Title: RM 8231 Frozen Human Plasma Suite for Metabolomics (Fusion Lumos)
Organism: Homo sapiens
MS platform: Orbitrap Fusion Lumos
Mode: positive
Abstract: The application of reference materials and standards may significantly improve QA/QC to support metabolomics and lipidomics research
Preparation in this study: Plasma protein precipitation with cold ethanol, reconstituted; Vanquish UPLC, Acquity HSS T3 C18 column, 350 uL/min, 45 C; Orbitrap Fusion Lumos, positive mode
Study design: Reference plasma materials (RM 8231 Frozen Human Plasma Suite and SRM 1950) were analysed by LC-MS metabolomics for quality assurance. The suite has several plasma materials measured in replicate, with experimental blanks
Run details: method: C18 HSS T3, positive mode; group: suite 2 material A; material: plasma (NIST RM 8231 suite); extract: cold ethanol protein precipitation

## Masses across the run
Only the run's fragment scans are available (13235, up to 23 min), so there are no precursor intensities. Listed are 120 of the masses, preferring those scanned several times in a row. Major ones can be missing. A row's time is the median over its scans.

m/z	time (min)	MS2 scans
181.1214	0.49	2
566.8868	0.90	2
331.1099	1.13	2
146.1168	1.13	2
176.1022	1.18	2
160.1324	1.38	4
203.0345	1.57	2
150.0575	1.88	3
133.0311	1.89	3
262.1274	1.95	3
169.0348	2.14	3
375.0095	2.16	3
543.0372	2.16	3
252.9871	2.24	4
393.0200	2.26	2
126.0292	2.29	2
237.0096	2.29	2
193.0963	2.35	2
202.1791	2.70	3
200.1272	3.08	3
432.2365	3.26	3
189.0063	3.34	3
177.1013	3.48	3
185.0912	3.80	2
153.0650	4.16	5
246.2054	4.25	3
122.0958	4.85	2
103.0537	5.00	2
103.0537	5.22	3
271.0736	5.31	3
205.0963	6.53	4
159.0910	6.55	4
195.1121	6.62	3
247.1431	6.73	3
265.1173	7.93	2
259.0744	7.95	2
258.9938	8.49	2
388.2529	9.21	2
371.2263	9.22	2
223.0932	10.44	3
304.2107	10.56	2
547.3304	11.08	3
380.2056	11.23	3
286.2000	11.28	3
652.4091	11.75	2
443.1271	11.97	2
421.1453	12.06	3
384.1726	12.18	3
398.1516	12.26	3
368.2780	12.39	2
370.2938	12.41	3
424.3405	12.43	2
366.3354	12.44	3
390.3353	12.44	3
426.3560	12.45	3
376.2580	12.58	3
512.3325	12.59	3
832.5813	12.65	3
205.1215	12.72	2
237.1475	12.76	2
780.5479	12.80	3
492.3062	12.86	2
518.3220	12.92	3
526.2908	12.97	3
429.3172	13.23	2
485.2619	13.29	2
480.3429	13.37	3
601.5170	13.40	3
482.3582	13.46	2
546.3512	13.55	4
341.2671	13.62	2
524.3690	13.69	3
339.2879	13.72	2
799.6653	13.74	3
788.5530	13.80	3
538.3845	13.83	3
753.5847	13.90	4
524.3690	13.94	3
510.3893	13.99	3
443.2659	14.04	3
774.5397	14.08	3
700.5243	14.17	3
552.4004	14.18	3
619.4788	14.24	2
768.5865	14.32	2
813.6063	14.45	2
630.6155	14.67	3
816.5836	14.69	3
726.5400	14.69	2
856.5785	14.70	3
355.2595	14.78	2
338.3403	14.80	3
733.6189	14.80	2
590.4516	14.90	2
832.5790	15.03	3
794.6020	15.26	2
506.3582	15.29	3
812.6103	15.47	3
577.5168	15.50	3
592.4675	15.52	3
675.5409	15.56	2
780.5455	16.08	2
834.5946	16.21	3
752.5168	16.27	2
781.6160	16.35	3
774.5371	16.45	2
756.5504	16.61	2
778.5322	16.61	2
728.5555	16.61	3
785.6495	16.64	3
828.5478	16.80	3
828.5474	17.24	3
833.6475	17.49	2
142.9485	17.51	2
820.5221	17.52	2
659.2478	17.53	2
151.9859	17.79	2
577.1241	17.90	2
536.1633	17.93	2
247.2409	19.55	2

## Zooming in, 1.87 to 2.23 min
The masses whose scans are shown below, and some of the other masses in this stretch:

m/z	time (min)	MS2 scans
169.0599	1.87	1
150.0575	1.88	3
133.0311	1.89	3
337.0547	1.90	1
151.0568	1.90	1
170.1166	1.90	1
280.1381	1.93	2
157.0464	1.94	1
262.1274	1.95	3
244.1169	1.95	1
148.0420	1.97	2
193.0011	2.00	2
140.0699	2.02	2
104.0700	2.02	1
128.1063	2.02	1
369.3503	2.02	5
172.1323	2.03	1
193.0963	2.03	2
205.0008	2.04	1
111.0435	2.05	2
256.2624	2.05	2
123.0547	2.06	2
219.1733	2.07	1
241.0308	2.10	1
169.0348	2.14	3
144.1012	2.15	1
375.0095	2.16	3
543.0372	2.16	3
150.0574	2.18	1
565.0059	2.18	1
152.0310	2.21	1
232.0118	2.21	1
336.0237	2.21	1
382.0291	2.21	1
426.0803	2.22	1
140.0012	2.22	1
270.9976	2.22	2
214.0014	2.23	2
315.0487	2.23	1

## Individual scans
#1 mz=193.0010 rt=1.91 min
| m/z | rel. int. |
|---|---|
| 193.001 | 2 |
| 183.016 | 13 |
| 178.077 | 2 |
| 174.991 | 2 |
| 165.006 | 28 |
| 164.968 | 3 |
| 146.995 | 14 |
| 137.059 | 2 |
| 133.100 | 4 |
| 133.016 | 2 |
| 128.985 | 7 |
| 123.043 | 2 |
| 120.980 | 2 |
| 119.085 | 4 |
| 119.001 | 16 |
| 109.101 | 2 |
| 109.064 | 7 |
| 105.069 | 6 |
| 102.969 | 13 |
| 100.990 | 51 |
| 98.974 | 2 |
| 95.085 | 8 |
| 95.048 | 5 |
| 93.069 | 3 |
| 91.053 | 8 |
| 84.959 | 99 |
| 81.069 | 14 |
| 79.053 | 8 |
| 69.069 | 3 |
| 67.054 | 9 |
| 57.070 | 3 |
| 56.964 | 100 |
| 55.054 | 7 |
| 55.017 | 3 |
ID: Probably not a sample metabolite as such: calcium adduct ion, CaC4H9O6+. (p = 0.77)

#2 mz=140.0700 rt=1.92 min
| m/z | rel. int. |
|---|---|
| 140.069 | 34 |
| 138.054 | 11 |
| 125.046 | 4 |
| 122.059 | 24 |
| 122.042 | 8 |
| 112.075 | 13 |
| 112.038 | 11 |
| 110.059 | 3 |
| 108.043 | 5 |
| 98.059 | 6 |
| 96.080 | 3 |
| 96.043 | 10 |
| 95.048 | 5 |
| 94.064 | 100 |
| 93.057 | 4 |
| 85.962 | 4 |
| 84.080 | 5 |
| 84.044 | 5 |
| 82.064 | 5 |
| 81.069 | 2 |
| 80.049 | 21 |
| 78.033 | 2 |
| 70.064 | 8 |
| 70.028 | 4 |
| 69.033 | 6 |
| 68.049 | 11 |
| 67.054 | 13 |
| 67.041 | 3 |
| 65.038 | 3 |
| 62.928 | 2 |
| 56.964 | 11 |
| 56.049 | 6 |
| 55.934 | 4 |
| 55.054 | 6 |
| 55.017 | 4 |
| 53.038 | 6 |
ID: Ion formula C7H10NO2+; adduct and structure open. (p = 1.00).
Peak assignments:
- 140.069: precursor
- 122.059: C7H8NO+ (H2O lost)
- 112.075: C6H10NO+ (CO lost)
- 112.038: C5H6NO2+ (C2H4 lost)
- 108.043: C6H6NO+ (CH4O lost)
- 98.059: C5H8NO+ (C2H2O lost)
- 96.043: C5H6NO+ (C2H4O lost)
- 95.048: C6H7O+ (CH3NO lost)
- 94.064: C6H8N+ (CH2O2 lost)
- 84.080: C5H10N+ (C2O2 lost)
- 84.044: C4H6NO+ (C3H4O lost)
- 82.064: C5H8N+ (C2H2O2 lost)
- 80.049: C5H6N+ (C2H4O2 lost)
- 70.064: C4H8N+ (C3H2O2 lost)
- 70.028: C3H4NO+ (C4H6O lost)
- 69.033: C4H5O+ (C3H5NO lost)
- 68.049: C4H6N+ (C3H4O2 lost)
- 67.054: C5H7+ (C2H3NO2 lost)
- 56.049: C3H6N+ (C4H4O2 lost)
- 55.054: C4H7+ (C3H3NO2 lost)
- 55.017: C3H3O+ (C4H7NO lost)
- 53.038: C4H5+ (C3H5NO2 lost)

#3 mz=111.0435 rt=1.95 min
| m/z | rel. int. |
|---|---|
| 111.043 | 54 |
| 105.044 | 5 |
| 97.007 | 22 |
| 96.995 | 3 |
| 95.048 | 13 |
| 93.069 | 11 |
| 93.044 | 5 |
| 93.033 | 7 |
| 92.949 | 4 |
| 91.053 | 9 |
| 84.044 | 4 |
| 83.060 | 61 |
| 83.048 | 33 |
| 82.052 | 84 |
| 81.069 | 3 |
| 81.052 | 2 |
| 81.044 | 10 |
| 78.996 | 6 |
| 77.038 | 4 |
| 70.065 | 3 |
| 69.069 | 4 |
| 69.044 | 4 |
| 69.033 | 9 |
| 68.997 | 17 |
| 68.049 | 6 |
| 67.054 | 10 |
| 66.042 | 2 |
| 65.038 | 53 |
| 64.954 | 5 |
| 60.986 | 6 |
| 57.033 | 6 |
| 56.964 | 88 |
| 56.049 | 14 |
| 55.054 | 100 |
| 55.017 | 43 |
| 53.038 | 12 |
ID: Ion C6H7O2+, likely [M+H]+ of C6H6O2; structure open.

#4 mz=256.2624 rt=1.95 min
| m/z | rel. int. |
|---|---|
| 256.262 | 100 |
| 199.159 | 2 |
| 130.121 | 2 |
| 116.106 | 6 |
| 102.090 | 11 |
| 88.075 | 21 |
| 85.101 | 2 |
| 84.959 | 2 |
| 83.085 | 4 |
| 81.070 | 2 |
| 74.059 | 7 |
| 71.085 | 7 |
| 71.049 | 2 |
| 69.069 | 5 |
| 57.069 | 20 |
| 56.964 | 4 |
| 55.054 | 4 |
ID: [M+H]+, C16H33NO, C(C)CCCCCCCCCCCCCC(N)=O, Palmitamide [level 2] Shorthand FA 16:0 amide. Chain isomers are possible.
Peak assignments:
- 256.262: precursor
- 130.121: C7H16NO+
- 116.106: C6H14NO+
- 102.090: C5H12NO+
- 88.075: C4H10NO+
- 85.101: C6H13+
- 83.085: C6H11+
- 81.070: C6H9+
- 74.059: C3H8NO+
- 71.085: C5H11+
- 71.049: C4H7O+
- 69.069: C5H9+
- 57.069: C4H9+
- 55.054: C4H7+

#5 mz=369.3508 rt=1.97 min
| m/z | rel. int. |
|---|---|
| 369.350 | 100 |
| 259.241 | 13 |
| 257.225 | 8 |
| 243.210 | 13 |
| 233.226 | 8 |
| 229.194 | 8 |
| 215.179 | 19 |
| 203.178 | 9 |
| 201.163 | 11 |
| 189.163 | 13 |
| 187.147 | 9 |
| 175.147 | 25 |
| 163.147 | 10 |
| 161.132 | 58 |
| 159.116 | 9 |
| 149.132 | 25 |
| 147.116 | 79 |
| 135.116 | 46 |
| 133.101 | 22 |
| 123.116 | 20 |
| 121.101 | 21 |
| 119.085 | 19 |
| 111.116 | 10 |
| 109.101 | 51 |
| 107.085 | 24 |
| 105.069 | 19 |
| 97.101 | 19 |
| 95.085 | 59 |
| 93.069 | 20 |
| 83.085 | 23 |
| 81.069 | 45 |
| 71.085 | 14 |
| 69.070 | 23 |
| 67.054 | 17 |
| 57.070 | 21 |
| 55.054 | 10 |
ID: Ion formula C27H45+; adduct and structure open. (p = 1.00).
Peak assignments:
- 369.350: precursor
- 259.241: C19H31+
- 257.225: C19H29+
- 243.210: C18H27+
- 233.226: C17H29+
- 229.194: C17H25+
- 215.179: C16H23+
- 203.178: C15H23+
- 201.163: C15H21+
- 189.163: C14H21+
- 187.147: C14H19+
- 175.147: C13H19+
- 163.147: C12H19+
- 161.132: C12H17+
- 159.116: C12H15+
- 149.132: C11H17+
- 147.116: C11H15+
- 135.116: C10H15+
- 133.101: C10H13+
- 123.116: C9H15+
- 121.101: C9H13+
- 119.085: C9H11+
- 111.116: C8H15+
- 109.101: C8H13+
- 107.085: C8H11+
- 105.069: C8H9+
- 97.101: C7H13+
- 95.085: C7H11+
- 93.069: C7H9+
- 83.085: C6H11+
- 81.069: C6H9+
- 71.085: C5H11+
- 69.070: C5H9+
- 67.054: C5H7+
- 57.070: C4H9+
- 55.054: C4H7+

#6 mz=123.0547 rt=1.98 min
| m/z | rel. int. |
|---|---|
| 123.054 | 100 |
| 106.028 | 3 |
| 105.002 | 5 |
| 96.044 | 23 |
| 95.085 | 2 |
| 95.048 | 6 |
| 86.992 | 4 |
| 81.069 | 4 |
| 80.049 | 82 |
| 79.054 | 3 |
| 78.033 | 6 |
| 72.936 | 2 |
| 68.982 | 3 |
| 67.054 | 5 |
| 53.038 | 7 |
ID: [M+H]+ of Nicotinamide (C6H6N2O); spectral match. c1ccncc1C(N)=O Ambiguous: Isonicotinamide (NC(=O)c1ccncc1) fits too.
Peak assignments:
- 123.054: precursor
- 106.028: C6H4NO+ (NH3 lost)
- 96.044: C5H6NO+ (HCN lost)
- 80.049: C5H6N+ (HNCO lost)
- 78.033: C5H4N+ (CH3NO lost)
- 53.038: C4H5+ (C2H2N2O lost)

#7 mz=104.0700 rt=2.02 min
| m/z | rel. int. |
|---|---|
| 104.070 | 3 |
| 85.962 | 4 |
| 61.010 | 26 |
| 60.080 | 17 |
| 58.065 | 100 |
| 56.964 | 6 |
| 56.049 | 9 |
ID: Ion C4H10NO2+, likely [M+H]+ of C4H9NO2; structure open. (p = 0.99). Likely class: Carboxylic acids and derivatives.
Peak assignments:
- 104.070: precursor
- 60.080: C3H10N+ (CO2 lost)
- 58.065: C3H8N+ (CH2O2 lost)
- 56.049: C3H6N+ (CH4O2 lost)
Chance of each structure for C4H9NO2 [M+H]+:
- 2-aminobutyric acid, CCC(N)C(=O)O (0.10)
- N-Ethylglycine, CCNCC(=O)O (0.03)
- Dimethylglycine, CN(C)CC(=O)O (0.03)
- other (0.84)

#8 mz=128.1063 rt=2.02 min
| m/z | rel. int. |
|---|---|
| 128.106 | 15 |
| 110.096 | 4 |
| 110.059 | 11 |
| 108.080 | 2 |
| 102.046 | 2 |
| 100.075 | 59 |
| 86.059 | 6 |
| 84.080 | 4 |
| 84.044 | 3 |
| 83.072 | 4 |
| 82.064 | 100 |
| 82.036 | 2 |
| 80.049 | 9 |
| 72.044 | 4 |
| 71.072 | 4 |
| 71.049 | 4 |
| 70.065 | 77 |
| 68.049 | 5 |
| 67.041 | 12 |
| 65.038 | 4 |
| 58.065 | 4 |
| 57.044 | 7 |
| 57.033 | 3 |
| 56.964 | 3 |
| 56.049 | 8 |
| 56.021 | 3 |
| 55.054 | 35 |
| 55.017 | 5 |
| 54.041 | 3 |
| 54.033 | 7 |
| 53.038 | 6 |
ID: Ion formula C7H14NO+; adduct and structure open. (p = 0.92).
Peak assignments:
- 128.106: precursor
- 100.075: C5H10NO+ (C2H4 lost)
- 86.059: C4H8NO+ (C3H6 lost)
- 84.080: C5H10N+ (C2H4O lost)
- 82.064: C5H8N+ (C2H6O lost)
- 80.049: C5H6N+
- 70.065: C4H8N+ (C3H6O lost)
- 68.049: C4H6N+ (C3H8O lost)
- 65.038: C5H5+
- 56.049: C3H6N+ (C4H8O lost)
- 55.054: C4H7+ (C3H7NO lost)
- 55.017: C3H3O+ (C4H11N lost)
- 54.033: C3H4N+ (C4H10O lost)
- 53.038: C4H5+ (C3H9NO lost)

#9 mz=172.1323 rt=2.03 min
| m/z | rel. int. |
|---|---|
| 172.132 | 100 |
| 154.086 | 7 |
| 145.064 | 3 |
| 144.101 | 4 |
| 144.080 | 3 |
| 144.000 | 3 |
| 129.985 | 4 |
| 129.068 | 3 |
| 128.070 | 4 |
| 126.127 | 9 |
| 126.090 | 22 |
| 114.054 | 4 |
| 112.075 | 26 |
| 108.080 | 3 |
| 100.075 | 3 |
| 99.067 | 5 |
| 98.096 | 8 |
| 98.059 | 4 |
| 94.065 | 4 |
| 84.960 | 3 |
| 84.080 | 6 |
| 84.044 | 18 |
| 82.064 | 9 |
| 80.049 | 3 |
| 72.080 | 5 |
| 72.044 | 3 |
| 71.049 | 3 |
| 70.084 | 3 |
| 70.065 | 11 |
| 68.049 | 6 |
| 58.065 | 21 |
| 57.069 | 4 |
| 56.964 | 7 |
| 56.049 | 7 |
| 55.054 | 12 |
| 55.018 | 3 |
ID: Ion C9H18NO2+, likely [M+H]+ of C9H17NO2; structure open. (p = 0.82).
Peak assignments:
- 172.132: precursor
- 144.101: C7H14NO2+ (C2H4 lost)
- 128.070: C6H10NO2+ (C3H8 lost)
- 126.127: C8H16N+ (CH2O2 lost)
- 126.090: C7H12NO+ (C2H6O lost)
- 114.054: C5H8NO2+ (C4H10 lost)
- 112.075: C6H10NO+ (C3H8O lost)
- 108.080: C7H10N+
- 100.075: C5H10NO+ (C4H8O lost)
- 98.096: C6H12N+ (C3H6O2 lost)
- 98.059: C5H8NO+ (C4H10O lost)
- 94.065: C6H8N+
- 84.080: C5H10N+ (C4H8O2 lost)
- 84.044: C4H6NO+ (C5H12O lost)
- 82.064: C5H8N+ (C4H10O2 lost)
- 80.049: C5H6N+
- 72.080: C4H10N+
- 72.044: C3H6NO+
- 71.049: C4H7O+
- 70.065: C4H8N+
- 68.049: C4H6N+
- 58.065: C3H8N+
- 57.069: C4H9+
- 56.049: C3H6N+
- 55.054: C4H7+
- 55.018: C3H3O+

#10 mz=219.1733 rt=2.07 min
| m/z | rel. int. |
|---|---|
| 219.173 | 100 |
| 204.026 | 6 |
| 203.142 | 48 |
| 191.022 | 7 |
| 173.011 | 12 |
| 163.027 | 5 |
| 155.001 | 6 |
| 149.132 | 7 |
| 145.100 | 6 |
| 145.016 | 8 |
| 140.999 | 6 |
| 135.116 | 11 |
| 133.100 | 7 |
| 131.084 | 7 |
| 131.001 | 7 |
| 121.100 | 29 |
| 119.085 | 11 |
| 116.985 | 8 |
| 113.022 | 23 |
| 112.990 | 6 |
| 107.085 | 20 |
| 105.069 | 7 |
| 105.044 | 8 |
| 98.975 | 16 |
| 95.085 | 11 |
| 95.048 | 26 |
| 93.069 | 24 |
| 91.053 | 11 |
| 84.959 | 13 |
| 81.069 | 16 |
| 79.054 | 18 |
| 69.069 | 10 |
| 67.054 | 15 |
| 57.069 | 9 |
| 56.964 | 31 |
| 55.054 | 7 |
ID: Ion formula C15H23O+; adduct and structure open. (p = 1.00).
Peak assignments:
- 219.173: precursor
- 203.142: C14H19O+ (CH4 lost)
- 149.132: C11H17+ (C4H6O lost)
- 145.100: C11H13+ (C4H10O lost)
- 135.116: C10H15+ (C5H8O lost)
- 133.100: C10H13+ (C5H10O lost)
- 131.084: C10H11+ (C5H12O lost)
- 121.100: C9H13+ (C6H10O lost)
- 119.085: C9H11+
- 107.085: C8H11+
- 105.069: C8H9+
- 95.085: C7H11+
- 95.048: C6H7O+
- 93.069: C7H9+
- 91.053: C7H7+
- 81.069: C6H9+
- 79.054: C6H7+
- 69.069: C5H9+
- 67.054: C5H7+
- 57.069: C4H9+
- 55.054: C4H7+
Chance of each structure for C15H24O2 [M+H-H2O]+:
- 3,5-Di-tert-butyl-4-hydroxybenzyl alcohol, CC(C)(C)c1cc(CO)cc(C(C)(C)C)c1O (0.28)
- other (0.72)

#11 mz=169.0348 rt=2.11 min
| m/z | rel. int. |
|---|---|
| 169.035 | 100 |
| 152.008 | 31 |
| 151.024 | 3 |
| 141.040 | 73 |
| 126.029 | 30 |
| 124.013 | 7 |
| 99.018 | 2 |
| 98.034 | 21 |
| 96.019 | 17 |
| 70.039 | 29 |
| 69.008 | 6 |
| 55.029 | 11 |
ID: [M+H]+, C5H4N4O3, O=c1[nH]c2[nH]c(=O)[nH]c(=O)c2[nH]1, Uric acid [level 2].
Peak assignments:
- 169.035: precursor
- 151.024: C5H3N4O2+ (H2O lost)
- 141.040: C4H5N4O2+ (CO lost)
- 126.029: C4H4N3O2+ (HNCO lost)
- 124.013: C4H2N3O2+ (CH3NO lost)
- 99.018: C3H3N2O2+ (C2H2N2O lost)
- 98.034: C3H4N3O+ (C2HNO2 lost)
- 96.019: C3H2N3O+ (C2H3NO2 lost)
- 69.008: C2HN2O+
- 55.029: C2H3N2+

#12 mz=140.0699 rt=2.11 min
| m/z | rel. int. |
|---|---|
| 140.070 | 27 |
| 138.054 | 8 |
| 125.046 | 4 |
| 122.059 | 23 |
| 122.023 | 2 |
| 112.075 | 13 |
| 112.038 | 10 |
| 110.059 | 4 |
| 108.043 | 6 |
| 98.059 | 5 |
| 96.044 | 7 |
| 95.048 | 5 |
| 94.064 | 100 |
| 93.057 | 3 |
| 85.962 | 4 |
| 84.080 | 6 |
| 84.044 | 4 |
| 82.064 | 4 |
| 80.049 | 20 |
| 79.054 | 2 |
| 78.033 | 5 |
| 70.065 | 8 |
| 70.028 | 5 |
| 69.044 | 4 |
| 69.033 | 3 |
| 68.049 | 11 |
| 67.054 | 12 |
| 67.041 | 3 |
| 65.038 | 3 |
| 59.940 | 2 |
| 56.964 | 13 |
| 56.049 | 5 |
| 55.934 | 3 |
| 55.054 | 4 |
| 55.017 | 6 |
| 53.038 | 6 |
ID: Ion formula C7H10NO2+; adduct and structure open. (p = 1.00).
Peak assignments:
- 140.070: precursor
- 122.059: C7H8NO+ (H2O lost)
- 112.075: C6H10NO+ (CO lost)
- 112.038: C5H6NO2+ (C2H4 lost)
- 110.059: C6H8NO+ (CH2O lost)
- 108.043: C6H6NO+ (CH4O lost)
- 98.059: C5H8NO+ (C2H2O lost)
- 96.044: C5H6NO+ (C2H4O lost)
- 95.048: C6H7O+ (CH3NO lost)
- 94.064: C6H8N+ (CH2O2 lost)
- 84.080: C5H10N+ (C2O2 lost)
- 84.044: C4H6NO+ (C3H4O lost)
- 80.049: C5H6N+ (C2H4O2 lost)
- 78.033: C5H4N+ (C2H6O2 lost)
- 70.065: C4H8N+ (C3H2O2 lost)
- 70.028: C3H4NO+ (C4H6O lost)
- 68.049: C4H6N+ (C3H4O2 lost)
- 67.054: C5H7+ (C2H3NO2 lost)
- 56.049: C3H6N+ (C4H4O2 lost)
- 55.054: C4H7+ (C3H3NO2 lost)
- 55.017: C3H3O+ (C4H7NO lost)
- 53.038: C4H5+ (C3H5NO2 lost)
Chance of each structure:
- deferiprone, Cc1c(O)c(=O)ccn1C as [M+H]+ (0.07)
- 5-(hydroxymethyl)-1-methylpyrrole-2-carbaldehyde, Cn1c(C=O)ccc1CO as [M+H]+ (0.06)
- 1,4-dimethylpyridin-1-ium-2,3-diol, Cc1cc[n+](C)c(O)c1O as [M+H]+ (0.03)
- other (0.84)

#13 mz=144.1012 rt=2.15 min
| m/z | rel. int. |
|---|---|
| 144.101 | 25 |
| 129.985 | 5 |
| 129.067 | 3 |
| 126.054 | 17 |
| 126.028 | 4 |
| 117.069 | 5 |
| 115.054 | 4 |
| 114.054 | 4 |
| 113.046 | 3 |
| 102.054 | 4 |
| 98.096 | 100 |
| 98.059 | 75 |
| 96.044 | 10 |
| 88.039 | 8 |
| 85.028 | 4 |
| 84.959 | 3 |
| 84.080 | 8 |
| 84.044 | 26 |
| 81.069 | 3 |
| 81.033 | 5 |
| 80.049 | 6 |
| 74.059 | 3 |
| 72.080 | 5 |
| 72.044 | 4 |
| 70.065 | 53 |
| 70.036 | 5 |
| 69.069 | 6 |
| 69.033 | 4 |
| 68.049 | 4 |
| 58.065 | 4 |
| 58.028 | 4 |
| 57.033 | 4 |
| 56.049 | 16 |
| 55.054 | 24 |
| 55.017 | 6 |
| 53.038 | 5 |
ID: Ion formula C7H14NO2+; adduct and structure open. (p = 0.99).
Peak assignments:
- 144.101: precursor
- 114.054: C5H8NO2+ (C2H6 lost)
- 98.096: C6H12N+ (CH2O2 lost)
- 98.059: C5H8NO+ (C2H6O lost)
- 96.044: C5H6NO+
- 88.039: C3H6NO2+ (C4H8 lost)
- 84.080: C5H10N+ (C2H4O2 lost)
- 84.044: C4H6NO+ (C3H8O lost)
- 81.033: C5H5O+
- 80.049: C5H6N+
- 72.080: C4H10N+ (C3H4O2 lost)
- 70.065: C4H8N+ (C3H6O2 lost)
- 69.069: C5H9+ (C2H5NO2 lost)
- 68.049: C4H6N+ (C3H8O2 lost)
- 58.028: C2H4NO+ (C5H10O lost)
- 57.033: C3H5O+ (C4H9NO lost)
- 56.049: C3H6N+ (C4H8O2 lost)
- 55.054: C4H7+ (C3H7NO2 lost)
- 55.017: C3H3O+ (C4H11NO lost)
- 53.038: C4H5+ (C3H9NO2 lost)

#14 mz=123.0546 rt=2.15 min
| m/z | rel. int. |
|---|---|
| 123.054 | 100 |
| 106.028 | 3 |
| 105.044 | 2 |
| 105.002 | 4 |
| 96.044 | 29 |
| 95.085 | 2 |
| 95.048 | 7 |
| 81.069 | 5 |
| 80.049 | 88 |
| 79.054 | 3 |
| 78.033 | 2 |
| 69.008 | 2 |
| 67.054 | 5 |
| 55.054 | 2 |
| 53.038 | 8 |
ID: Nicotinamide, C6H6N2O, [M+H]+, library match (level 2). SMILES c1ccncc1C(N)=O The spectrum does not separate it from Isonicotinamide (NC(=O)c1ccncc1).
Peak assignments:
- 123.054: precursor
- 106.028: C6H4NO+ (NH3 lost)
- 105.044: C6H5N2+ (H2O lost)
- 96.044: C5H6NO+ (HCN lost)
- 80.049: C5H6N+ (HNCO lost)
- 78.033: C5H4N+ (CH3NO lost)
- 53.038: C4H5+ (C2H2N2O lost)

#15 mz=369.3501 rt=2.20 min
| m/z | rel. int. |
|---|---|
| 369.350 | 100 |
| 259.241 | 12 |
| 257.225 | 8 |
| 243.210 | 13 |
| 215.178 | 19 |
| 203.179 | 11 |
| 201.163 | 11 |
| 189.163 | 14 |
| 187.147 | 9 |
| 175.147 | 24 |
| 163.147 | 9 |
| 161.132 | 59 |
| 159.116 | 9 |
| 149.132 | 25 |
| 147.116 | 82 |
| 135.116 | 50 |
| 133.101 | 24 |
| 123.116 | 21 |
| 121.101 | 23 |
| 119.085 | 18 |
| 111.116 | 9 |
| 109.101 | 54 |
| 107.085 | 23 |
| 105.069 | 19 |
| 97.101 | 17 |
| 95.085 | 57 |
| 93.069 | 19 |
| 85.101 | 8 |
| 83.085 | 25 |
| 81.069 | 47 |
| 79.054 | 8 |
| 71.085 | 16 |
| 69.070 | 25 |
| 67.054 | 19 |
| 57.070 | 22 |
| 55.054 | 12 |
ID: Ion formula C27H45+; adduct and structure open. (p = 1.00).
Peak assignments:
- 369.350: precursor
- 259.241: C19H31+
- 257.225: C19H29+
- 243.210: C18H27+
- 215.178: C16H23+
- 203.179: C15H23+
- 201.163: C15H21+
- 189.163: C14H21+
- 187.147: C14H19+
- 175.147: C13H19+
- 163.147: C12H19+
- 161.132: C12H17+
- 159.116: C12H15+
- 149.132: C11H17+
- 147.116: C11H15+
- 135.116: C10H15+
- 133.101: C10H13+
- 123.116: C9H15+
- 121.101: C9H13+
- 119.085: C9H11+
- 111.116: C8H15+
- 109.101: C8H13+
- 107.085: C8H11+
- 105.069: C8H9+
- 97.101: C7H13+
- 95.085: C7H11+
- 93.069: C7H9+
- 85.101: C6H13+
- 83.085: C6H11+
- 81.069: C6H9+
- 79.054: C6H7+
- 71.085: C5H11+
- 69.070: C5H9+
- 67.054: C5H7+
- 57.070: C4H9+
- 55.054: C4H7+

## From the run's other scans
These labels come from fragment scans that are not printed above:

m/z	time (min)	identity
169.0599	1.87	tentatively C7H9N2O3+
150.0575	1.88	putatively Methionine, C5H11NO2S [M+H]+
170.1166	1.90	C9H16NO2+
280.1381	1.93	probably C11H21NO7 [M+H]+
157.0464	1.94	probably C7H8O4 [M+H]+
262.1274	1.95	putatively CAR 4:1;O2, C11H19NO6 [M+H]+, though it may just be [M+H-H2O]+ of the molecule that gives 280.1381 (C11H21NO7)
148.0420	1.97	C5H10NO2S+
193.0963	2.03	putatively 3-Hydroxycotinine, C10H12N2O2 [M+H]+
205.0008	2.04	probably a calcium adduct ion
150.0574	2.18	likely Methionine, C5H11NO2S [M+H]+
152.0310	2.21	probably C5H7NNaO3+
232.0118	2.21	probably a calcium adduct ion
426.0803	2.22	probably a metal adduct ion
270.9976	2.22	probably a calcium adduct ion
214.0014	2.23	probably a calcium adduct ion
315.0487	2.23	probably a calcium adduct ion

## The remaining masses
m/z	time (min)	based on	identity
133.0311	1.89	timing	probably [M+H-NH3]+ of the molecule that gives 150.0575 (putatively Methionine)
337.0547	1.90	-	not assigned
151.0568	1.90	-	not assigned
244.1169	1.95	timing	probably [M+H-2H2O]+ of the molecule that gives 280.1381 (C11H21NO7)
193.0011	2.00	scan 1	probably a calcium adduct ion
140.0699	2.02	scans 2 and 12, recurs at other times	C7H10NO2+ (perhaps background, or a peak's tail)
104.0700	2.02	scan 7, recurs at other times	probably C4H9NO2 [M+H]+ (perhaps background, or a peak's tail)
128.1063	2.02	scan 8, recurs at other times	C7H14NO+ (perhaps background, or a peak's tail)
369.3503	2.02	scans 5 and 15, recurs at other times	C27H45+ (perhaps background, or a peak's tail)
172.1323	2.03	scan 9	probably C9H17NO2 [M+H]+
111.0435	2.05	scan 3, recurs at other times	probably C6H6O2 [M+H]+ (perhaps background, or a peak's tail)
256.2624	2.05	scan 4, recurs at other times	putatively Palmitamide or an isomer, C16H33NO [M+H]+, usually a lab contaminant (perhaps background, or a peak's tail)
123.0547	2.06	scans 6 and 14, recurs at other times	putatively Nicotinamide or an isomer, C6H6N2O [M+H]+ (perhaps background, or a peak's tail)
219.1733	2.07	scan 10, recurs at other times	C15H23O+ (perhaps background, or a peak's tail)
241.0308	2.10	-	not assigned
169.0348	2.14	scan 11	putatively Uric acid, C5H4N4O3 [M+H]+
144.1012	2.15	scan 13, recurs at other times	C7H14NO2+ (perhaps background, or a peak's tail)
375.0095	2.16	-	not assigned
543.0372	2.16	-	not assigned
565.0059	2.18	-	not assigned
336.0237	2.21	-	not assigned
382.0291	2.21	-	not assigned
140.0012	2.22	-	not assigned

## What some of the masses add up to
- At 1.88 min, 2 masses probably come from one molecule, putatively Methionine (C5H11NO2S): 150.0575 [M+H]+ and 133.0311 [M+H-NH3]+.
- At 1.93 min, 2 masses probably come from one molecule, C11H21NO7: 280.1381 [M+H]+ and 244.1169 [M+H-2H2O]+.